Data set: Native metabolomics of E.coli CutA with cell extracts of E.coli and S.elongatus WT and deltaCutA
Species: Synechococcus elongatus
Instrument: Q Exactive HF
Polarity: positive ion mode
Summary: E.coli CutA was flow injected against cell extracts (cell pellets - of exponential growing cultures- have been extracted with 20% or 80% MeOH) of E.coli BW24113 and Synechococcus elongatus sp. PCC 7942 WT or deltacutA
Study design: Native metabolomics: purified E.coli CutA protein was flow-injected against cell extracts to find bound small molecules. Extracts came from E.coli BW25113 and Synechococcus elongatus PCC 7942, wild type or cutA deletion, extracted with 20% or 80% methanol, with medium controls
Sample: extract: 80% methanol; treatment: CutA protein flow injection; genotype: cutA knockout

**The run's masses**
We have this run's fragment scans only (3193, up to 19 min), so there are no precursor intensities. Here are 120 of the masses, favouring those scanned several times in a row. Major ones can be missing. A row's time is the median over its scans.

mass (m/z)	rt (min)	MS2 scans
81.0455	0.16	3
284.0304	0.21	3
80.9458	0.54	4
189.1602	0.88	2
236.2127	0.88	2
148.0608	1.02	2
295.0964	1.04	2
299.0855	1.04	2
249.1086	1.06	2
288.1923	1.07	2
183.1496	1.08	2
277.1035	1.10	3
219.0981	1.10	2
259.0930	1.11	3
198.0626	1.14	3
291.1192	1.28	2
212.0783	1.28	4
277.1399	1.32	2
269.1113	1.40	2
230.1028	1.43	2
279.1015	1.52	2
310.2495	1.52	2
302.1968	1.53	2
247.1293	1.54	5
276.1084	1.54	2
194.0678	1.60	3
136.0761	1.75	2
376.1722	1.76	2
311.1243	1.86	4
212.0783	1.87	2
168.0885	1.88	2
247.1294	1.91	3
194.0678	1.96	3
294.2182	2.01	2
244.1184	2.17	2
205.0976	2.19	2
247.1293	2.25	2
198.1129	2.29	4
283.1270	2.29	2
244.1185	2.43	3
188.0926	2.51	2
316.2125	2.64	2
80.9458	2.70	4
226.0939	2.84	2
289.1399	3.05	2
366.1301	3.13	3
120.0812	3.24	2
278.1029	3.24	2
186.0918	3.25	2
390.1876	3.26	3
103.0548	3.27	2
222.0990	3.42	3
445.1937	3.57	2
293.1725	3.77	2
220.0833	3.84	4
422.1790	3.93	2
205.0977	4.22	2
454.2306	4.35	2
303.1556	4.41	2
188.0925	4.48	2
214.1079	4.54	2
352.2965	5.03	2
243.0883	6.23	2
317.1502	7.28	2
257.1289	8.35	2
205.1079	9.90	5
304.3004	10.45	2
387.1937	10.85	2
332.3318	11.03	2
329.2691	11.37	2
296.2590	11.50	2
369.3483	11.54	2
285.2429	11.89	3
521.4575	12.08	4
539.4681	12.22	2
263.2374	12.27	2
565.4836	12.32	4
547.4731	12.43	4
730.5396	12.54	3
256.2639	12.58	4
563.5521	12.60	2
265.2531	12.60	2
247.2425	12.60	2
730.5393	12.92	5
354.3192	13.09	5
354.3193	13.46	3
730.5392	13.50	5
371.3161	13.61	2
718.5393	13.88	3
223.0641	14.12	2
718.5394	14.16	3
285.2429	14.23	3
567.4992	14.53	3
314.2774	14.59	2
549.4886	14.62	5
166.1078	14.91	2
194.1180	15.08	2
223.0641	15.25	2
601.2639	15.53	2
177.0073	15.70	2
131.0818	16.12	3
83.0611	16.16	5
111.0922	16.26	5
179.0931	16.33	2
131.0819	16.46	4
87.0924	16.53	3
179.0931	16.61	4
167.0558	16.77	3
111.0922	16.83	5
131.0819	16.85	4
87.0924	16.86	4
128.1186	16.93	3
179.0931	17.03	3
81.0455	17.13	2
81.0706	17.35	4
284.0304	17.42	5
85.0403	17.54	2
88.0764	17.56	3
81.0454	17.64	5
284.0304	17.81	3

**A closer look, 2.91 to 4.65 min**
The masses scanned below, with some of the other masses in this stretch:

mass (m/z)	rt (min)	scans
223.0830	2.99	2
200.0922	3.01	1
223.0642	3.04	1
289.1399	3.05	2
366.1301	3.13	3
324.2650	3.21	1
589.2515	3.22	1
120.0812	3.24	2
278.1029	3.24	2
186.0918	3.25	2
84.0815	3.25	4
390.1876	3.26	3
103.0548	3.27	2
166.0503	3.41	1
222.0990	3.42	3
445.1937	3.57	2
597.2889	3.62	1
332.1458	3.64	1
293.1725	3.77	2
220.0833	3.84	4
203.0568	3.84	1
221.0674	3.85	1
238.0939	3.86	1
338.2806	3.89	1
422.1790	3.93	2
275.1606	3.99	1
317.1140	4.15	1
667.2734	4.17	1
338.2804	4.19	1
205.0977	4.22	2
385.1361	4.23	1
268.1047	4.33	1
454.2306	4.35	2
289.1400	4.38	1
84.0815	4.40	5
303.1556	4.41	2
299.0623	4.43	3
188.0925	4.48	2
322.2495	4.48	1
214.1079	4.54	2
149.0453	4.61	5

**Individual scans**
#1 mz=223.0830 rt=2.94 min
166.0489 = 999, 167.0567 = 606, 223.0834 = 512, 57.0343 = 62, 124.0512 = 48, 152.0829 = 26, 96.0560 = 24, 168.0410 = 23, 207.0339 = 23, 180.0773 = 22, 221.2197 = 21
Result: Likely formula C9H10N4O3 ([M+H]+, ion C9H11N4O3+). Estimated probability 1.00. Likely class: Pteridines and derivatives.
Assigned peaks: 57.0343 C3H5O+; 124.0512 C5H6N3O+ loss of C4H5NO2; 166.0489 C6H6N4O2+•; 167.0567 C6H7N4O2+ loss of C3H4O; 223.0834 C9H11N4O3+ precursor
Ranked candidates for C9H10N4O3 [M+H]+: CCC(=O)C1=NC2C(O)=NC(O)=NC2=NC1 (in silico) (0.14); none of these (0.86)

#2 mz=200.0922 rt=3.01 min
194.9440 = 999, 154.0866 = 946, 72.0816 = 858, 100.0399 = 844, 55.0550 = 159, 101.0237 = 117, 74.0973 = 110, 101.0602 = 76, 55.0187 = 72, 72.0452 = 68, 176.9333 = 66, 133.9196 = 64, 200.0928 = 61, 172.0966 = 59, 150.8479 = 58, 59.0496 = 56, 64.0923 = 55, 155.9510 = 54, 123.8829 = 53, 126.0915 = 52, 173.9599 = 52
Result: Composition C9H14NO4+; not identified further. Estimated probability 1.00. Likely class: Carboxylic acids and derivatives.
Assigned peaks: 55.0187 C3H3O+; 55.0550 C4H7+; 59.0496 C3H7O+; 72.0452 C3H6NO+; 72.0816 C4H10N+; 100.0399 C4H6NO2+; 101.0237 C4H5O3+ loss of C5H9NO; 101.0602 C5H9O2+ loss of C4H5NO2; 126.0915 C7H12NO+ loss of C2H2O3; 154.0866 C8H12NO2+ loss of CH2O2; 200.0928 C9H14NO4+ precursor

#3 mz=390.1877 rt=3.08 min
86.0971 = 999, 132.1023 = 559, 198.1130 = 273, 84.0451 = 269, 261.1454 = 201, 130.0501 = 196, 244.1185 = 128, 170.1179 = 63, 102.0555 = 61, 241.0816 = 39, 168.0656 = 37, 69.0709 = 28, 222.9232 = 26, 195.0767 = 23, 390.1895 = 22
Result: Likely formula C16H27N3O8 ([M+H]+, ion C16H28N3O8+). Estimated probability 1.00. Likely class: Carboxylic acids and derivatives.
Assigned peaks: 84.0451 C4H6NO+; 86.0971 C5H12N+; 102.0555 C4H8NO2+; 130.0501 C5H8NO3+; 132.1023 C6H14NO2+; 170.1179 C9H16NO2+; 198.1130 C10H16NO3+; 244.1185 C11H18NO5+; 261.1454 C11H21N2O5+; 390.1895 C16H28N3O8+ precursor
Ranked candidates for C16H27N3O8 [M+H]+: CC(C)CC(NC(=O)CCC(NC(=O)CCC(N)C(=O)O)C(=O)O)C(=O)O (in silico) (0.19); none of these (0.81)

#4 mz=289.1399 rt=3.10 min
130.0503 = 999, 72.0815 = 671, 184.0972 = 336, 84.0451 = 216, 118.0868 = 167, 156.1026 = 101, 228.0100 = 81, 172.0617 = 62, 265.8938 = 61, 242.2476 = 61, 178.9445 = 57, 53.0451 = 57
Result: Likely formula C12H20N2O6 ([M+H]+, ion C12H21N2O6+). Estimated probability 0.99. Likely class: Carboxylic acids and derivatives.
Assigned peaks: 72.0815 C4H10N+; 84.0451 C4H6NO+; 118.0868 C5H12NO2+; 130.0503 C5H8NO3+; 156.1026 C8H14NO2+; 172.0617 C7H10NO4+; 184.0972 C9H14NO3+
Ranked candidates for C12H20N2O6 [M+H]+: CC(=O)NC(CCC(=O)NC(C(=O)O)C(C)C)C(=O)O (in silico) (0.22); none of these (0.78)

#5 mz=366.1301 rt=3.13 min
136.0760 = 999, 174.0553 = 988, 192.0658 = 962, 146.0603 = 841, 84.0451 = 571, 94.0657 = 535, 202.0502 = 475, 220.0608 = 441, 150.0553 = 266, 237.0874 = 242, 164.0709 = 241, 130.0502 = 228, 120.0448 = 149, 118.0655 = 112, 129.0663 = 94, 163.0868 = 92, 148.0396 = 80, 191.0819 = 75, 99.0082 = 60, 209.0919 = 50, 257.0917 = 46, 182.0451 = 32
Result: Likely formula C16H19N3O7 ([M+H]+, ion C16H20N3O7+). Estimated probability 1.00. Likely class: Carboxylic acids and derivatives.
Assigned peaks: 84.0451 C4H6NO+; 94.0657 C6H8N+; 99.0082 C4H3O3+; 118.0655 C8H8N+; 120.0448 C7H6NO+; 129.0663 C5H9N2O2+; 130.0502 C5H8NO3+; 136.0760 C8H10NO+; 146.0603 C9H8NO+; 148.0396 C8H6NO2+; 150.0553 C8H8NO2+; 163.0868 C9H11N2O+; 164.0709 C9H10NO2+; 174.0553 C10H8NO2+; 191.0819 C10H11N2O2+; 192.0658 C10H10NO3+; 202.0502 C11H8NO3+; 220.0608 C11H10NO4+; 237.0874 C11H13N2O4+
Ranked candidates for C16H19N3O7 [M+H]+: NC(CCC(=O)NC(CC(=O)c1ccccc1NC=O)C(=O)O)C(=O)O (in silico) (0.15); none of these (0.85)

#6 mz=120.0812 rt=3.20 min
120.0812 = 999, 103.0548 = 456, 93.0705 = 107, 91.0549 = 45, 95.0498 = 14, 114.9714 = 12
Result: Composition C8H10N+; not identified further. Possibly formed in the source. Estimated probability 1.00.
Assigned peaks: 91.0549 C7H7+ loss of CH3N; 93.0705 C7H9+ loss of HCN; 103.0548 C8H7+ loss of NH3; 120.0812 C8H10N+ precursor

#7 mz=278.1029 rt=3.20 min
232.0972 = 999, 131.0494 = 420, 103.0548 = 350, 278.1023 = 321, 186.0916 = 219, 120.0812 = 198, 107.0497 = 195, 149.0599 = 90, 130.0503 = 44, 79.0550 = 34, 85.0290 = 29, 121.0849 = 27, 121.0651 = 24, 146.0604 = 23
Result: Likely formula C14H15NO5 ([M+H]+, ion C14H16NO5+). Estimated probability 0.86. Likely class: Carboxylic acids and derivatives.
Assigned peaks: 103.0548 C8H7+; 107.0497 C7H7O+; 120.0812 C8H10N+; 130.0503 C5H8NO3+; 131.0494 C9H7O+; 149.0599 C9H9O2+; 186.0916 C12H12NO+ loss of C2H4O4; 232.0972 C13H14NO3+ loss of CH2O2; 278.1023 C14H16NO5+ precursor
Ranked candidates: O=C(O)C1CCC(=O)N1C(Cc1ccccc1)C(=O)O as [M+H]+ (in silico) (0.17); 2-[[(1R)-1-carboxy-2-phenylethyl]amino]pentanedioic acid, O=C(O)CCC(NC(Cc1ccccc1)C(=O)O)C(=O)O as [M+H-H2O]+ (0.07); O=C(O)C1CC(=O)N(C(Cc2ccccc2)C(=O)O)C1 as [M+H]+ (0.05); CC(=CC(=O)O)C(=O)NC(Cc1ccccc1)C(=O)O as [M+H]+ (0.04); none of these (0.67)

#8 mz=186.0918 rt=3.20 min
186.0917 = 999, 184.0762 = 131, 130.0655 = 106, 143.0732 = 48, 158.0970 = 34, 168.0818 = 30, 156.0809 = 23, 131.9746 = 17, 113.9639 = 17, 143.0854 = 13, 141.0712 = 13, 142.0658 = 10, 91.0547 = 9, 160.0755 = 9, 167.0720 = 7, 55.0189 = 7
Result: The ion is best explained as C12H12NO+.
Assigned peaks: 55.0189 C3H3O+; 91.0547 C7H7+ loss of C5H5NO; 130.0655 C9H8N+ loss of C3H4O; 141.0712 C11H9+ loss of CH3NO; 142.0658 C10H8N+ loss of C2H4O; 143.0732 C10H9N+•; 143.0854 C11H11+ loss of HNCO; 156.0809 C11H10N+ loss of CH2O; 158.0970 C11H12N+ loss of CO; 160.0755 C10H10NO+ loss of C2H2; 168.0818 C12H10N+ loss of H2O; 186.0917 C12H12NO+ precursor

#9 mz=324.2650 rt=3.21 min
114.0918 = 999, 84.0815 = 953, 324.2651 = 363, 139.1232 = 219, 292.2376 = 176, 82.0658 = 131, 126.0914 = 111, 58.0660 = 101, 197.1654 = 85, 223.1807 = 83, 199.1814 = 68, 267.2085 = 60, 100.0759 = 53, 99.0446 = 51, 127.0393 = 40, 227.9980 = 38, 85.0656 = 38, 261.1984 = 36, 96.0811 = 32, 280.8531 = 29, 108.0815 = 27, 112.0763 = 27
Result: Ion formula probably C18H34N3O2+. Estimated probability 0.67.
Assigned peaks: 58.0660 C3H8N+; 82.0658 C5H8N+; 84.0815 C5H10N+; 99.0446 C5H7O2+; 100.0759 C5H10NO+; 114.0918 C6H12NO+; 126.0914 C7H12NO+; 139.1232 C8H15N2+; 197.1654 C11H21N2O+; 199.1814 C11H23N2O+; 223.1807 C13H23N2O+; 267.2085 C15H27N2O2+ loss of C3H7N; 324.2651 C18H34N3O2+ precursor

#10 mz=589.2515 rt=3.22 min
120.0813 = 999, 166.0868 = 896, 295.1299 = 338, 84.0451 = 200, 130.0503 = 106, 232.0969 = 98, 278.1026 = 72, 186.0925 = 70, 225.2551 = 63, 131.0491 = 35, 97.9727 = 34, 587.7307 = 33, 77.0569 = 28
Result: Composition C28H37N4O10+; not identified further. Estimated probability 1.00. Likely class: Carboxylic acids and derivatives.
Assigned peaks: 84.0451 C4H6NO+; 120.0813 C8H10N+; 130.0503 C5H8NO3+; 166.0868 C9H12NO2+; 186.0925 C12H12NO+; 295.1299 C14H19N2O5+

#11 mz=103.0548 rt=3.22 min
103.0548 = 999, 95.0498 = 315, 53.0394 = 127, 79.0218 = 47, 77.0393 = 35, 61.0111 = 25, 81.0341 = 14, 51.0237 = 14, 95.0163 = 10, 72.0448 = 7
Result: Ion formula probably C8H7+.

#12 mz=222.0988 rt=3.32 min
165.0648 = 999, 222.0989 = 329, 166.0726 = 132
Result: Likely formula C9H11N5O2 ([M+H]+, ion C9H12N5O2+). Estimated probability 0.99. Likely class: Pteridines and derivatives.
Assigned peaks: 165.0648 C6H7N5O+•; 166.0726 C6H8N5O+ loss of C3H4O; 222.0989 C9H12N5O2+ precursor

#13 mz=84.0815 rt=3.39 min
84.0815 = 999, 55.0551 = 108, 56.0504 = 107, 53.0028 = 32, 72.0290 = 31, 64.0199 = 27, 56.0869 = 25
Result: Composition C5H10N+; not identified further. Estimated probability 0.92.
Assigned peaks: 55.0551 C4H7+ loss of CH3N; 56.0504 C3H6N+ loss of C2H4; 84.0815 C5H10N+ precursor
Ranked candidates for C5H9N [M+H]+: 1,2,3,6-Tetrahydropyridine, C1=CCNCC1 (0.07); 2-methyl-1-azabicyclo[1.1.1]pentane, CC1C2CN1C2 (0.06); none of these (0.87)

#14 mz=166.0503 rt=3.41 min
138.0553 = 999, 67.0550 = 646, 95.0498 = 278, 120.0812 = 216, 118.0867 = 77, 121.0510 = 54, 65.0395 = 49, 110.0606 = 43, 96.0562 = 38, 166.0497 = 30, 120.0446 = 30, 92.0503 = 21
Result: Composition C8H8NO3+; not identified further. Estimated probability 0.99.
Assigned peaks: 65.0395 C5H5+; 67.0550 C5H7+ loss of C3HNO3; 95.0498 C6H7O+ loss of C2HNO2; 110.0606 C6H8NO+ loss of C2O2; 138.0553 C7H8NO2+ loss of CO; 166.0497 C8H8NO3+ precursor

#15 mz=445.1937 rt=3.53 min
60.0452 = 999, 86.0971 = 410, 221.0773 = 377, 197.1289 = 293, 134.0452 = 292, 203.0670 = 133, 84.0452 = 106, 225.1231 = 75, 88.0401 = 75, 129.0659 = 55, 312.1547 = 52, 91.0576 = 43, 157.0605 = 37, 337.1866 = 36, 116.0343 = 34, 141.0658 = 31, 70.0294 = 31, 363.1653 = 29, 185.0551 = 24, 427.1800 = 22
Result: Likely formula C18H28N4O9 ([M+H]+, ion C18H29N4O9+). Estimated probability 0.99. Likely class: Polypeptides.
Assigned peaks: 60.0452 C2H6NO+; 84.0452 C4H6NO+; 86.0971 C5H12N+; 88.0401 C3H6NO2+; 129.0659 C5H9N2O2+; 134.0452 C4H8NO4+; 197.1289 C10H17N2O2+; 203.0670 C7H11N2O5+; 221.0773 C7H13N2O6+
Ranked candidates for C18H28N4O9 [M+H]+: CC(C)CC(NC(=O)C1CCC(=O)N1)C(=O)NC(CO)C(=O)NC(CC(=O)O)C(=O)O (in silico) (0.17); CCC(C)C(NC(=O)C1CCC(=O)N1)C(=O)NC(CO)C(=O)NC(CC(=O)O)C(=O)O (in silico) (0.03); none of these (0.80)

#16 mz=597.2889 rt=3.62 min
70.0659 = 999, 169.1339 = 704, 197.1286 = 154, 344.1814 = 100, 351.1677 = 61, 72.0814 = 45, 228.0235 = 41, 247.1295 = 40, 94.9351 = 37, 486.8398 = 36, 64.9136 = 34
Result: Likely formula C26H40N6O10 ([M+H]+, ion C26H41N6O10+). Estimated probability 0.95. Likely class: Polypeptides.
Assigned peaks: 70.0659 C4H8N+; 72.0814 C4H10N+; 169.1339 C9H17N2O+; 197.1286 C10H17N2O2+; 247.1295 C10H19N2O5+

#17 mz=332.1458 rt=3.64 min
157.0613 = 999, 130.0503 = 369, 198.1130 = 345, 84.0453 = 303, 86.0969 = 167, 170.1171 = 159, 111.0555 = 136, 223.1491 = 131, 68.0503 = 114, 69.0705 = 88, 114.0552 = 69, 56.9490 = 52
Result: Candidate ion formulas, none certain: C13H22N3O7+, score 0.78. The first would be C13H21N3O7 as [M+H]+. Assuming C13H22N3O7+: fragments: 198.1130 C10H16NO3+, 157.0613 C6H9N2O3+, 130.0503 C5H8NO3+, 114.0552 C5H8NO2+, 111.0555 C5H7N2O+, 86.0969 C5H12N+, 84.0453 C4H6NO+, 69.0705 C5H9+, 68.0503 C4H6N+.

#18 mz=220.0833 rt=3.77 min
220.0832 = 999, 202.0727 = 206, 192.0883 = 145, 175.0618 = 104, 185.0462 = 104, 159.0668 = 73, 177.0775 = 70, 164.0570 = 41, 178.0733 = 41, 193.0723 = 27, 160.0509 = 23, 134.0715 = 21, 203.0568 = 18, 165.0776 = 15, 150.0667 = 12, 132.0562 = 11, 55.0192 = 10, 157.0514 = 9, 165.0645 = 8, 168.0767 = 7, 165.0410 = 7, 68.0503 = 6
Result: Level 2: C9H9N5O2 | [M+H]+ | c12ncc(C(=O)CC)nc1c(=O)nc(N)[nH]2.
Assigned peaks: 68.0503 C4H6N+; 132.0562 C7H6N3+ loss of C2H4N2O2; 134.0715 C7H8N3+ loss of C2H2N2O2; 150.0667 C7H8N3O+ loss of C2H2N2O; 157.0514 C8H5N4+ loss of CH5NO2; 159.0668 C8H7N4+ loss of CH3NO2; 160.0509 C8H6N3O+ loss of CH4N2O; 164.0570 C6H6N5O+ (*c1cnc2[nH]c(N)nc(=O)c2n1); 165.0410 C6H5N4O2+ loss of C3H5N; 165.0776 C7H9N4O+ loss of C2HNO; 175.0618 C8H7N4O+ loss of CH3NO; 177.0775 C8H9N4O+ loss of HNCO; 178.0733 C7H8N5O+ loss of C2H2O; 185.0462 C9H5N4O+ loss of H2O + NH3; 192.0883 C8H10N5O+ loss of CO; 193.0723 C8H9N4O2+ loss of HCN; 202.0727 C9H8N5O+ loss of H2O; 203.0568 C9H7N4O2+ loss of NH3; 220.0832 C9H10N5O2+ precursor

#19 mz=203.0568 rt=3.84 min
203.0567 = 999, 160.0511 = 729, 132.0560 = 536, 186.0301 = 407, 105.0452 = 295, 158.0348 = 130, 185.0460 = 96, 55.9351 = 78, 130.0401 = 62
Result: Comes out with scan 18, and the two masses fit one molecule, C9H9N5O2, as [M+H]+ there and [M+H-NH3]+ here. The ion is then C9H7N4O2+.
Assigned peaks: 105.0452 C6H5N2+ loss of C3H2N2O2; 130.0401 C7H4N3+ loss of C2H3NO2; 132.0560 C7H6N3+ loss of C2HNO2; 160.0511 C8H6N3O+ loss of HNCO; 185.0460 C9H5N4O+ loss of H2O; 203.0567 C9H7N4O2+ precursor

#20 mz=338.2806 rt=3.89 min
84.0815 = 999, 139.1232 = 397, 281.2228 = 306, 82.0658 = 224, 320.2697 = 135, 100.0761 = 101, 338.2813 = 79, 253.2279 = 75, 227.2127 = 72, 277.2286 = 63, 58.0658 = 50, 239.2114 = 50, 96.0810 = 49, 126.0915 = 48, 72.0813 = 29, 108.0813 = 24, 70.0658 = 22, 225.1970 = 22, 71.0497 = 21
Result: Likely formula C19H35N3O2 ([M+H]+, ion C19H36N3O2+). Estimated probability 0.87.
Assigned peaks: 58.0658 C3H8N+; 82.0658 C5H8N+; 84.0815 C5H10N+; 96.0810 C6H10N+; 100.0761 C5H10NO+; 126.0915 C7H12NO+; 139.1232 C8H15N2+; 227.2127 C13H27N2O+; 253.2279 C15H29N2O+ loss of C4H7NO; 277.2286 C17H29N2O+ loss of C2H7NO; 281.2228 C16H29N2O2+ loss of C3H7N; 338.2813 C19H36N3O2+ precursor

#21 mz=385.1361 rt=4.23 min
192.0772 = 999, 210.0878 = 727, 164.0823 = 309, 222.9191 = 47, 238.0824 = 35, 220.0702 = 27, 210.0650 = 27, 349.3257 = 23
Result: Likely formula C15H20N4O8 ([M+H]+, ion C15H21N4O8+). Estimated probability 0.82. Likely class: Carboxylic acids and derivatives.
Assigned peaks: 164.0823 C8H10N3O+; 192.0772 C9H10N3O2+; 210.0878 C9H12N3O3+

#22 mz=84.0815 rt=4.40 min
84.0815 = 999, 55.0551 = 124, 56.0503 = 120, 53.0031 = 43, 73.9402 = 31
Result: Ion formula probably C5H10N+. Estimated probability 0.88.
Assigned peaks: 55.0551 C4H7+ loss of CH3N; 56.0503 C3H6N+ loss of C2H4; 84.0815 C5H10N+ precursor
Ranked candidates for C5H9N [M+H]+: 2-methyl-1-azabicyclo[1.1.1]pentane, CC1C2CN1C2 (0.11); 1,2,3,6-Tetrahydropyridine, C1=CCNCC1 (0.07); 2-Methylbutyronitrile, CCC(C)C#N (0.05); none of these (0.77)

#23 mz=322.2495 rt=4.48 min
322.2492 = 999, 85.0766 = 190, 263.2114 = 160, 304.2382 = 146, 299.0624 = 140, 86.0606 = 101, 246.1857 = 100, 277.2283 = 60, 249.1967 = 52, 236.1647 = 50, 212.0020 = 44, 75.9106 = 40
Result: Losses from the precursor: CH3NO to 277.2283. Fragments with one fitting formula: 86.0606 C4H8NO+, 85.0766 C4H9N2+.

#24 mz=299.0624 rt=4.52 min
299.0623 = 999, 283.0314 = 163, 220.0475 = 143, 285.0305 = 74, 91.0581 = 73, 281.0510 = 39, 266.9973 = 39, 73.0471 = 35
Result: Likely metal adduct ion. Estimated probability 0.52.

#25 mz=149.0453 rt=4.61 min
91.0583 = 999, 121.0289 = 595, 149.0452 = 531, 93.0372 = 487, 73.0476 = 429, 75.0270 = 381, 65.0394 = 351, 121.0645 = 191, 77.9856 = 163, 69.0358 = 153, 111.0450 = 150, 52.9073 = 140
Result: Fragments with one fitting formula: 111.0450 C6H7O2+.

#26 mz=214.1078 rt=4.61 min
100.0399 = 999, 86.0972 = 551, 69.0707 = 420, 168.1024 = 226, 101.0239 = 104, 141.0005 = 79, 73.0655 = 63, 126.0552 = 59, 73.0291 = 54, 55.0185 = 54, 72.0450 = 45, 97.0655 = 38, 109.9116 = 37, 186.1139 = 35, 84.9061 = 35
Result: Likely 2-(3-carboxypropanoylamino)-3-methylpentanoic acid, CCC(C)C(NC(=O)CCC(=O)O)C(=O)O or a close isomer (C10H17NO5, [M+H-H2O]+). Estimated probability 0.86. Likely class: Carboxylic acids and derivatives.
Assigned peaks: 55.0185 C3H3O+; 69.0707 C5H9+; 72.0450 C3H6NO+; 73.0291 C3H5O2+; 73.0655 C4H9O+; 86.0972 C5H12N+; 100.0399 C4H6NO2+; 101.0239 C4H5O3+; 126.0552 C6H8NO2+ loss of C4H8O2; 168.1024 C9H14NO2+ loss of CH2O2

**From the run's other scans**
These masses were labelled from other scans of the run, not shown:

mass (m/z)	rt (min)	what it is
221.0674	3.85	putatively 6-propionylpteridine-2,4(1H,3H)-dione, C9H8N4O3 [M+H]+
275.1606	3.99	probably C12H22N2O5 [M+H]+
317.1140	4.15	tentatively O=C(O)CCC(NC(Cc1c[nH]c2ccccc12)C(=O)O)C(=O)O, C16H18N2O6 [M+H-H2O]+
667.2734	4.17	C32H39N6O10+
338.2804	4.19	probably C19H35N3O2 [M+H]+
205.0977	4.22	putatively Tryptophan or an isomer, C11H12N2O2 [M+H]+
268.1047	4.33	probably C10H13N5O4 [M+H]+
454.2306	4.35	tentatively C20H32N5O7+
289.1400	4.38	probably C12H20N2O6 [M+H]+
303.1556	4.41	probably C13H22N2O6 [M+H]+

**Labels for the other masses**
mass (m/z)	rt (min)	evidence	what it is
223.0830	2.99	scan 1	probably C9H10N4O3 [M+H]+
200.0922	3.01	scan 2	C9H14NO4+
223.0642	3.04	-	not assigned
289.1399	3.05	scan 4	probably C12H20N2O6 [M+H]+
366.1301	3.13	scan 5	probably C16H19N3O7 [M+H]+
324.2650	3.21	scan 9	tentatively C18H34N3O2+
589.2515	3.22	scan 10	C28H37N4O10+
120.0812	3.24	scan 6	C8H10N+
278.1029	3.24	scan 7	probably C14H15NO5 [M+H]+
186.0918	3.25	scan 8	C12H12NO+
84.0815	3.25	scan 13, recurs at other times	C5H10N+ (perhaps background, or a peak's tail)
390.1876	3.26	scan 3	probably C16H27N3O8 [M+H]+
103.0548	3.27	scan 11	tentatively C8H7+
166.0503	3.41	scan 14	C8H8NO3+
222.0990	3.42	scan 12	probably C9H11N5O2 [M+H]+
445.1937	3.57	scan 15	probably C18H28N4O9 [M+H]+
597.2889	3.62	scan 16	probably C26H40N6O10 [M+H]+
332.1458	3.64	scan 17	not assigned
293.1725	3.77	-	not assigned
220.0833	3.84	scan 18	putatively CCC(=O)c1cnc2[nH]c(N)nc(=O)c2n1, C9H9N5O2 [M+H]+
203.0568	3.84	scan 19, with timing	probably [M+H-NH3]+ of the molecule that gives 220.0833 (putatively CCC(=O)c1cnc2[nH]c(N)nc(=O)c2n1)
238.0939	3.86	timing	probably [M+NH4]+ of the molecule that gives 221.0674 (putatively 6-propionylpteridine-2,4(1H,3H)-dione)
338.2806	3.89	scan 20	probably C19H35N3O2 [M+H]+
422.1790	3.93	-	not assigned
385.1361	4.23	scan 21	probably C15H20N4O8 [M+H]+
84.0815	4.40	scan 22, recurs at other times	tentatively C5H10N+ (perhaps background, or a peak's tail)
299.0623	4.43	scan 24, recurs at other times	probably a metal adduct ion (perhaps background, or a peak's tail)
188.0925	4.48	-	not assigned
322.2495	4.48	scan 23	not assigned
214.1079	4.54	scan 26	likely 2-(3-carboxypropanoylamino)-3-methylpentanoic acid or an isomer, C10H17NO5 [M+H-H2O]+
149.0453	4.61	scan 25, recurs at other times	not assigned (perhaps background, or a peak's tail)

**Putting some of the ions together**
- At 3.84 min, 2 masses probably come from one molecule, putatively CCC(=O)c1cnc2[nH]c(N)nc(=O)c2n1 (C9H9N5O2): 220.0833 [M+H]+ and 203.0568 [M+H-NH3]+.
- At 3.85 min, 2 masses probably come from one molecule, putatively 6-propionylpteridine-2,4(1H,3H)-dione (C9H8N4O3): 221.0674 [M+H]+ and 238.0939 [M+NH4]+.